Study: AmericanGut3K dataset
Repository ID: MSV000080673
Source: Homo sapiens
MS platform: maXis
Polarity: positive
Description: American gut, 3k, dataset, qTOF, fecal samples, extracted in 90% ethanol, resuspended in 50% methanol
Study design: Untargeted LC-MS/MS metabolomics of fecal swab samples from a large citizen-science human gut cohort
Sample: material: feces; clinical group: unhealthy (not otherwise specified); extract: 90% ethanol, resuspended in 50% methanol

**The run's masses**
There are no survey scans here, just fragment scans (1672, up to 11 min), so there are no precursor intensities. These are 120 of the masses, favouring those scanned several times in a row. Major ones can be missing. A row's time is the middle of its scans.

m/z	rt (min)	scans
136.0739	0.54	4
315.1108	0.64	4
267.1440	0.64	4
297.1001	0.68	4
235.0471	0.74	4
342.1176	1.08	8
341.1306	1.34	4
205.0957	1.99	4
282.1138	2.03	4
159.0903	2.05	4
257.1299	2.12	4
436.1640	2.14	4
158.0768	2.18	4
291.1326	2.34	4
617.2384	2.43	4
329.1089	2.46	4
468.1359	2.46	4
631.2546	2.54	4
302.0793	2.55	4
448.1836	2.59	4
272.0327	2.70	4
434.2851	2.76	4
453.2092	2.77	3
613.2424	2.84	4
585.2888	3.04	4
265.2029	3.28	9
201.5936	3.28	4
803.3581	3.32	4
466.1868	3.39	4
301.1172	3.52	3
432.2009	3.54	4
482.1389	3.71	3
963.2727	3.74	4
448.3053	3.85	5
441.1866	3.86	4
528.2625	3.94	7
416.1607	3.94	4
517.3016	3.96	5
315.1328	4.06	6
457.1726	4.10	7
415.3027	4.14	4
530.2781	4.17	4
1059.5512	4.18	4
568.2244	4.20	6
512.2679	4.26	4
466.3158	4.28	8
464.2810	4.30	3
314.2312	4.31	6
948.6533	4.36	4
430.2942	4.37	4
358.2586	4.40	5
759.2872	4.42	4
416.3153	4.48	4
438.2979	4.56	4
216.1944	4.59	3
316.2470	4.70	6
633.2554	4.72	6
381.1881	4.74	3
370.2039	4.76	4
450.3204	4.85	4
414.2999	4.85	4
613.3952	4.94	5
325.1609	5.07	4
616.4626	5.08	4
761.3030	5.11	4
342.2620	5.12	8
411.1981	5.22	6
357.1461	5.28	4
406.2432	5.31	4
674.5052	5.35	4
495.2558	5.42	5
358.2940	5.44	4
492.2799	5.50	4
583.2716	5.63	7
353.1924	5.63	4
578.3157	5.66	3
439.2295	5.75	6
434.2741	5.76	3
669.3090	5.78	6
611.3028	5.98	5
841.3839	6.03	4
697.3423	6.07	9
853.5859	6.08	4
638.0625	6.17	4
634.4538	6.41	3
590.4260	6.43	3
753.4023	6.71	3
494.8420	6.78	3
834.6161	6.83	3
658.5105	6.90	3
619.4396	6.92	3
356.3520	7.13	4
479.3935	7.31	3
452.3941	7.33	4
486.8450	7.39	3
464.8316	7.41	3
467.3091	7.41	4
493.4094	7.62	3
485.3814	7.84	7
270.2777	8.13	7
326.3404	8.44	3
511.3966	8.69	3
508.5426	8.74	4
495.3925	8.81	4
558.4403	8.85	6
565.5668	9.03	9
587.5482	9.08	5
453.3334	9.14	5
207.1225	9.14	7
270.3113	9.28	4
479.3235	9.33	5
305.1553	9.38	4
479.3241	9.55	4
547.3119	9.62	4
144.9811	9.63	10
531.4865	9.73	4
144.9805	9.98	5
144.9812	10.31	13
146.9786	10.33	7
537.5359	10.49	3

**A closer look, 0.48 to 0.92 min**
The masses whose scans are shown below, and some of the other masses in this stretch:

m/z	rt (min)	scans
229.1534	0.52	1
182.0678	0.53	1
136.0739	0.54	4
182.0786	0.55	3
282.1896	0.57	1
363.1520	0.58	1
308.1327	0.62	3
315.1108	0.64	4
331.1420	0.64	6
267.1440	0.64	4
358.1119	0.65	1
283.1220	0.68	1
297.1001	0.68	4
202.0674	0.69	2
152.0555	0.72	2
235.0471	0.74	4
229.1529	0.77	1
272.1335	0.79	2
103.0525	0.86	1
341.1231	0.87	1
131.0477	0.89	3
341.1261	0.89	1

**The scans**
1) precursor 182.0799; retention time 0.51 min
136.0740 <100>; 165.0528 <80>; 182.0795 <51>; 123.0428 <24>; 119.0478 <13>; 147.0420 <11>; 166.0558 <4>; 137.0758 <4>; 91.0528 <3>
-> Best ion formula, uncertain: C9H12NO3+. This scan alone may not settle the call.

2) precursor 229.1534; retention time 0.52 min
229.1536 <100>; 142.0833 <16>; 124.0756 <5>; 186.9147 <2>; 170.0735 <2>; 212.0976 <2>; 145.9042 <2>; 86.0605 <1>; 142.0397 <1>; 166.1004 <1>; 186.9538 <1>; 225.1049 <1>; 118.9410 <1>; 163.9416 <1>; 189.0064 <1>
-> Ion formula C11H21N2O3+; adduct and structure open. This scan alone may not settle the call.

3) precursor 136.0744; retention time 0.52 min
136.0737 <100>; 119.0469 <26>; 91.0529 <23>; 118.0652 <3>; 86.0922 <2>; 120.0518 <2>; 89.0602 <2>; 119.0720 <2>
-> Mass differences fit NH3 to 119.0469, CH3NO to 91.0529. Small ions: 118.0652 C8H8N+, 89.0602 C4H9O2+. No formula scored well. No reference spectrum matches.

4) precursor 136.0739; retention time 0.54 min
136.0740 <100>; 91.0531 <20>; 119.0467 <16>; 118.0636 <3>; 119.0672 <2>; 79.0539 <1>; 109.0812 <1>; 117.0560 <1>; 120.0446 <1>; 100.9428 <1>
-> Mass differences fit NH3 to 119.0467, H2O to 118.0636, CH3NO to 91.0531. Small ions: 79.0539 C6H7+. No formula scored well. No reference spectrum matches.

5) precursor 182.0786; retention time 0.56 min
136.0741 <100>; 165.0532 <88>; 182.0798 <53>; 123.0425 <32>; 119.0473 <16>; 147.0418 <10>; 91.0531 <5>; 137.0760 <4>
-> Best ion formula, uncertain: C7H13NNaO3+. This scan alone may not settle the call.

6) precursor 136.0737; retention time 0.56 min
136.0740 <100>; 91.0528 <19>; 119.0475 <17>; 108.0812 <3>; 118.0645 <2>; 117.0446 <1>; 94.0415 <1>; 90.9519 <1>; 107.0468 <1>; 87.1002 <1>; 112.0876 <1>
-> Mass differences fit NH3 to 119.0475, CH3NO to 91.0528. Small ions: 118.0645 C8H8N+. No formula scored well. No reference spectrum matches.

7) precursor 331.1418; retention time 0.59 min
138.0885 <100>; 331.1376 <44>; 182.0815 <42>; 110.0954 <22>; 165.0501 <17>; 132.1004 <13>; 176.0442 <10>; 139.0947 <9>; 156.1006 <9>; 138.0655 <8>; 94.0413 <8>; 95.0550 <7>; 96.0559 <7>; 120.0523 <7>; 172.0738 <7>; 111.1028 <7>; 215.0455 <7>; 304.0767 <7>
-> Small ions: 138.0655 C6H8N3O+, 110.0954 C7H12N+. No formula scored well. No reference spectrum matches.

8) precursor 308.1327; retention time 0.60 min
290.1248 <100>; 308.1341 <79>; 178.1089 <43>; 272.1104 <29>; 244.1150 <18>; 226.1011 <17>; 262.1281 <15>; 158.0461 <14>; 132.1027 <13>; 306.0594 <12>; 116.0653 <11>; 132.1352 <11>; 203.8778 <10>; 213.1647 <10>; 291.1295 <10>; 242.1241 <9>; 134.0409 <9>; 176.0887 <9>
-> Ion formula C12H22NO8+; adduct and structure open. This scan alone may not settle the call.

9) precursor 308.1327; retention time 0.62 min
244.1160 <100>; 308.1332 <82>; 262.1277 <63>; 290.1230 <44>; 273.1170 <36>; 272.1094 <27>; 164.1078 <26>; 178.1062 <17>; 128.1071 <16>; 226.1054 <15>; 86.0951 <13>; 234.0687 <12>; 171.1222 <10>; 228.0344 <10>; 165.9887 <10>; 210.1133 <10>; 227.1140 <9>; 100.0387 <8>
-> C12H22NO8+; most likely C12H21NO8 as [M+H]+. No structure assigned. Class: Carboxylic acids and derivatives.
Peak assignments:
  308.1332: C12H22NO8+ (precursor)
  290.1230: C12H20NO7+
  262.1277: C11H20NO6+
  244.1160: C11H18NO5+
  210.1133: C11H16NO3+
  178.1062: C7H16NO4+
  128.1071: C7H14NO+
  100.0387: C4H6NO2+
Structure candidates for C12H21NO8 [M+H]+, most likely first:
  CC(C)CC(NC(=O)C1OC(O)C(O)C(O)C1O)C(=O)O (in silico), p=0.10
  something else, p=0.90

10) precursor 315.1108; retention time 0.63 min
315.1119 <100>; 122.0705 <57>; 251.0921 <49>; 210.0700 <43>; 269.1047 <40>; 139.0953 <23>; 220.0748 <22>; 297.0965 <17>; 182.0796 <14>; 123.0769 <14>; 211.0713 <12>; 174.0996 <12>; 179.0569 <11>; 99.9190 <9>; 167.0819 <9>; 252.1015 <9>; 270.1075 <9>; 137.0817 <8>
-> Mass differences fit CH2O2 to 269.1047. Small ions: 122.0705 C6H8N3+. No formula scored well. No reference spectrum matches.

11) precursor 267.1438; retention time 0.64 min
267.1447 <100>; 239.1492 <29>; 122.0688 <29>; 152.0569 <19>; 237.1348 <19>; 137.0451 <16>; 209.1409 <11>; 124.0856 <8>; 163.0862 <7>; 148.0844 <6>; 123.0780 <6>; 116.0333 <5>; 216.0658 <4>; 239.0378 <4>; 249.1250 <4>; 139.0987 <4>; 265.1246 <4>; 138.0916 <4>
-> Best ion formula, uncertain: C11H23O7+. This spectrum alone may not be enough to confirm it.

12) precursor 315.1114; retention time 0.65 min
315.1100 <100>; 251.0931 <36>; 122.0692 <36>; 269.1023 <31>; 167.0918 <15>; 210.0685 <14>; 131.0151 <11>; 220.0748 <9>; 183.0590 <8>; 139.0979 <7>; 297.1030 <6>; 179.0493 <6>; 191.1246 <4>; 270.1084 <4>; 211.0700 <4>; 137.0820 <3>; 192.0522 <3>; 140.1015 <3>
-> Best ion formula, uncertain: C12H19N4O4S+.
Peak assignments:
  315.1100: C12H19N4O4S+ (precursor)
  220.0748: C7H14N3O3S+
  210.0685: C9H12N3OS+
  183.0590: C8H11N2OS+
  167.0918: C7H11N4O+
  139.0979: C6H11N4+
  137.0820: C6H9N4+
  131.0151: C5H7O2S+
Structure candidates for C12H18N4O4S [M+H]+, most likely first:
  CC(=C(CCO)S(=O)O)N(C=O)Cc1cnc(C)nc1N, p=0.12
  something else, p=0.88

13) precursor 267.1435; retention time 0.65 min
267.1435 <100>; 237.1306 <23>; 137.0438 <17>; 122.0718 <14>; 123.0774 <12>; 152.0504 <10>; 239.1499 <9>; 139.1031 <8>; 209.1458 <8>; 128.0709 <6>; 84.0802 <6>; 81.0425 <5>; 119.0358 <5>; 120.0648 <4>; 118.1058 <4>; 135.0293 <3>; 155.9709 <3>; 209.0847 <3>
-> Small ions: 128.0709 C6H10NO2+, 120.0648 C4H10NO3+, 84.0802 C5H10N+. Often a marker: 84.0802 (lysine or pipecolate immonium); isomers are possible. No formula scored well. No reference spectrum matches.

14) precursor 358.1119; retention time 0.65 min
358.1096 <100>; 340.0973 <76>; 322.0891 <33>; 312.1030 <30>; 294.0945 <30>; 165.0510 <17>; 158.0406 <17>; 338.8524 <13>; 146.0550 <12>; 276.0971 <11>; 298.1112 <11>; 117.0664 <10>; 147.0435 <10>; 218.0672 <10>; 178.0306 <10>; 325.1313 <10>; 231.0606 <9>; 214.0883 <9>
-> Mass differences fit 2 H2O to 322.0891, CH2O2 + H2O to 294.0945. No formula scored well. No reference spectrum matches.

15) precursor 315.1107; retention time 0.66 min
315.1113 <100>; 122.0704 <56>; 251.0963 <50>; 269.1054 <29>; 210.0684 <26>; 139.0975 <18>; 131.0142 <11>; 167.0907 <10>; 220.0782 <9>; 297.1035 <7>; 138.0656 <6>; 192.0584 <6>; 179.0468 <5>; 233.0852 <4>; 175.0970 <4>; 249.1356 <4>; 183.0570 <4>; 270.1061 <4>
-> Best ion formula, uncertain: C12H19N4O4S+.
Peak assignments:
  315.1113: C12H19N4O4S+ (precursor)
  269.1054: C11H17N4O2S+
  251.0963: C11H15N4OS+
  249.1356: C12H17N4O2+
  220.0782: C10H12N4S+•
  210.0684: C9H12N3OS+
  192.0584: C9H10N3S+
  139.0975: C6H11N4+
  138.0656: C6H8N3O+
  122.0704: C6H8N3+
Structure candidates for C12H18N4O4S [M+H]+, most likely first:
  CC(=C(CCO)S(=O)O)N(C=O)Cc1cnc(C)nc1N, p=0.12
  something else, p=0.88

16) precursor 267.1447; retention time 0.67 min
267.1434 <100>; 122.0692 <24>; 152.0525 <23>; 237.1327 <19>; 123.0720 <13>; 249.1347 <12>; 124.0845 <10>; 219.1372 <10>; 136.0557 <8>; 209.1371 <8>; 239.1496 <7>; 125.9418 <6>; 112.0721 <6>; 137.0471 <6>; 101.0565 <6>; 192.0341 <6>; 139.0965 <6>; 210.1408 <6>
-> Mass differences fit H2O to 249.1347, CO to 239.1496, CH2O to 237.1327. No formula scored well. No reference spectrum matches.

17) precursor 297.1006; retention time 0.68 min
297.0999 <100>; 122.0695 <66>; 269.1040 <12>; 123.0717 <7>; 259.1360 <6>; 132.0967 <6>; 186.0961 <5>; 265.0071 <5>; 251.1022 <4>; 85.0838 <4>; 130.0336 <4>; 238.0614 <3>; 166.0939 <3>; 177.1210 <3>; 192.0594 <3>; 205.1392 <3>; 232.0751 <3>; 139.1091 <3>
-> Best ion formula, uncertain: C12H17N4O3S+. This scan alone may not settle the call.

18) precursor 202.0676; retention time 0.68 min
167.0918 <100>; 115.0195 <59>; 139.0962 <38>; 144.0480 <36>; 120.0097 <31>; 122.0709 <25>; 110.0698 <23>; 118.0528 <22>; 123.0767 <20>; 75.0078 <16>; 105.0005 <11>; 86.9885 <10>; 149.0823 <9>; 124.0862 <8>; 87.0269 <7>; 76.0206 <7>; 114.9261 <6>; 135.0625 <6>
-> Small ions: 75.0078 C2H3O3+. No formula scored well. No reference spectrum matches.

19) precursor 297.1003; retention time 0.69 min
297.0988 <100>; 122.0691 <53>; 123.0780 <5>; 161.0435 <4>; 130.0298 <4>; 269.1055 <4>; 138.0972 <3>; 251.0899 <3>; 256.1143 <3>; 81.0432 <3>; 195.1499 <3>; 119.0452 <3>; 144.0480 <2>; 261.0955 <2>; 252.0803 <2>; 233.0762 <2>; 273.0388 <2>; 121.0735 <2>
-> Best ion formula, uncertain: C12H17N4O3S+. This scan alone may not settle the call.
Peak assignments:
  297.0988: C12H17N4O3S+ (precursor)
  269.1055: C11H17N4O2S+
  252.0803: C11H14N3O2S+
  144.0480: C6H10NOS+
  119.0452: C3H7N2O3+

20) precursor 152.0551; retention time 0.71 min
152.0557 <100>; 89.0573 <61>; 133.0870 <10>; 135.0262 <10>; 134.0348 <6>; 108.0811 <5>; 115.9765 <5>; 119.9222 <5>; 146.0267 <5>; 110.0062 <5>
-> Best ion formula, uncertain: C4H10NO5+. This scan alone may not settle the call.

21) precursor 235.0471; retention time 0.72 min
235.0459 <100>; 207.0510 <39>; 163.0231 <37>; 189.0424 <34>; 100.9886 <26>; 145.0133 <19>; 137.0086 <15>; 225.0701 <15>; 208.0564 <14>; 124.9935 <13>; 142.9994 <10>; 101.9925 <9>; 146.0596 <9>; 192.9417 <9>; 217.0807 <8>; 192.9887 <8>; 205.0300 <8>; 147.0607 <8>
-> Likely metal adduct ion. This scan alone may not settle the call.

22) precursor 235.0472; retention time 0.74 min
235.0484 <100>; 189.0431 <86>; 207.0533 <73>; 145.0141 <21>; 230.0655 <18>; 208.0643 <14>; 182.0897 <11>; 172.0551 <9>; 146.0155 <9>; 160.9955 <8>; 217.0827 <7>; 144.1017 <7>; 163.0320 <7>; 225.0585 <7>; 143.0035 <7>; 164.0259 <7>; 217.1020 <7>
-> Likely metal adduct ion. This scan alone may not settle the call.

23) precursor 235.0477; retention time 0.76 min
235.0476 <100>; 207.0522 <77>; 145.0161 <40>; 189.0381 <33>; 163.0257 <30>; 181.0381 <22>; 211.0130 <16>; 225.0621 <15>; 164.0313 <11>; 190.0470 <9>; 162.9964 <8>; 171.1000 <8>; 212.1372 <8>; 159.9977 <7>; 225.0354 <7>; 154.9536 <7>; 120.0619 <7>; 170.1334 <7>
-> Likely metal adduct ion. This scan alone may not settle the call.

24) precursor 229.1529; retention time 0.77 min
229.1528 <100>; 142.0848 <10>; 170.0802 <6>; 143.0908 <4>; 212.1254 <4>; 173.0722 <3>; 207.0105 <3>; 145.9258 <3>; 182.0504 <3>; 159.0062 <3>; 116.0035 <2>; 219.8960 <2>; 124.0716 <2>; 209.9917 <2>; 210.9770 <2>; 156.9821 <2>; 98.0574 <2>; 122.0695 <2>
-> Ion formula C11H21N2O3+; adduct and structure open. This scan alone may not settle the call.

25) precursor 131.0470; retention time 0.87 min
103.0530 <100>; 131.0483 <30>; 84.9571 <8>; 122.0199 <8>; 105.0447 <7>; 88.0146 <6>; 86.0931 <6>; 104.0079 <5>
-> Mass differences fit CO to 103.0530. No formula scored well. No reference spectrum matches.

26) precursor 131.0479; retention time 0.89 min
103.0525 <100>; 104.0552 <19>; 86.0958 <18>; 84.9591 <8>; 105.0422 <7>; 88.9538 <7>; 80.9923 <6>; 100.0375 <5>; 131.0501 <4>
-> Mass differences fit CO to 103.0525. No formula scored well. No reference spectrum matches.

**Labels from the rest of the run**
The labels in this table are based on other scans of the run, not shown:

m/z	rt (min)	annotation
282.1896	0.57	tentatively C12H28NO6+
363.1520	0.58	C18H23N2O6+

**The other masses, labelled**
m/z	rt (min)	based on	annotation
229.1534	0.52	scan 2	probably C11H21N2O3+
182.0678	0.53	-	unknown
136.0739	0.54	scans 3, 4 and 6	unknown
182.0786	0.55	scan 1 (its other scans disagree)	tentatively C9H12NO3+
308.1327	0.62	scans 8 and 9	probably C12H21NO8 [M+H]+
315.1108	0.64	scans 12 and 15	tentatively C12H19N4O4S+
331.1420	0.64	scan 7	unknown
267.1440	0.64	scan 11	tentatively C11H23O7+
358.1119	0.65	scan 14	unknown
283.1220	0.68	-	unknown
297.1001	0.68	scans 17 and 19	tentatively C12H17N4O3S+
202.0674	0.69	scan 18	unknown
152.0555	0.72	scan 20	tentatively C4H10NO5+
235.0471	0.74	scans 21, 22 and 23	probably a metal adduct ion
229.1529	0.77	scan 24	probably C11H21N2O3+
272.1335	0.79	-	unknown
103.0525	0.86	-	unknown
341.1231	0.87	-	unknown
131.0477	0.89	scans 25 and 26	unknown
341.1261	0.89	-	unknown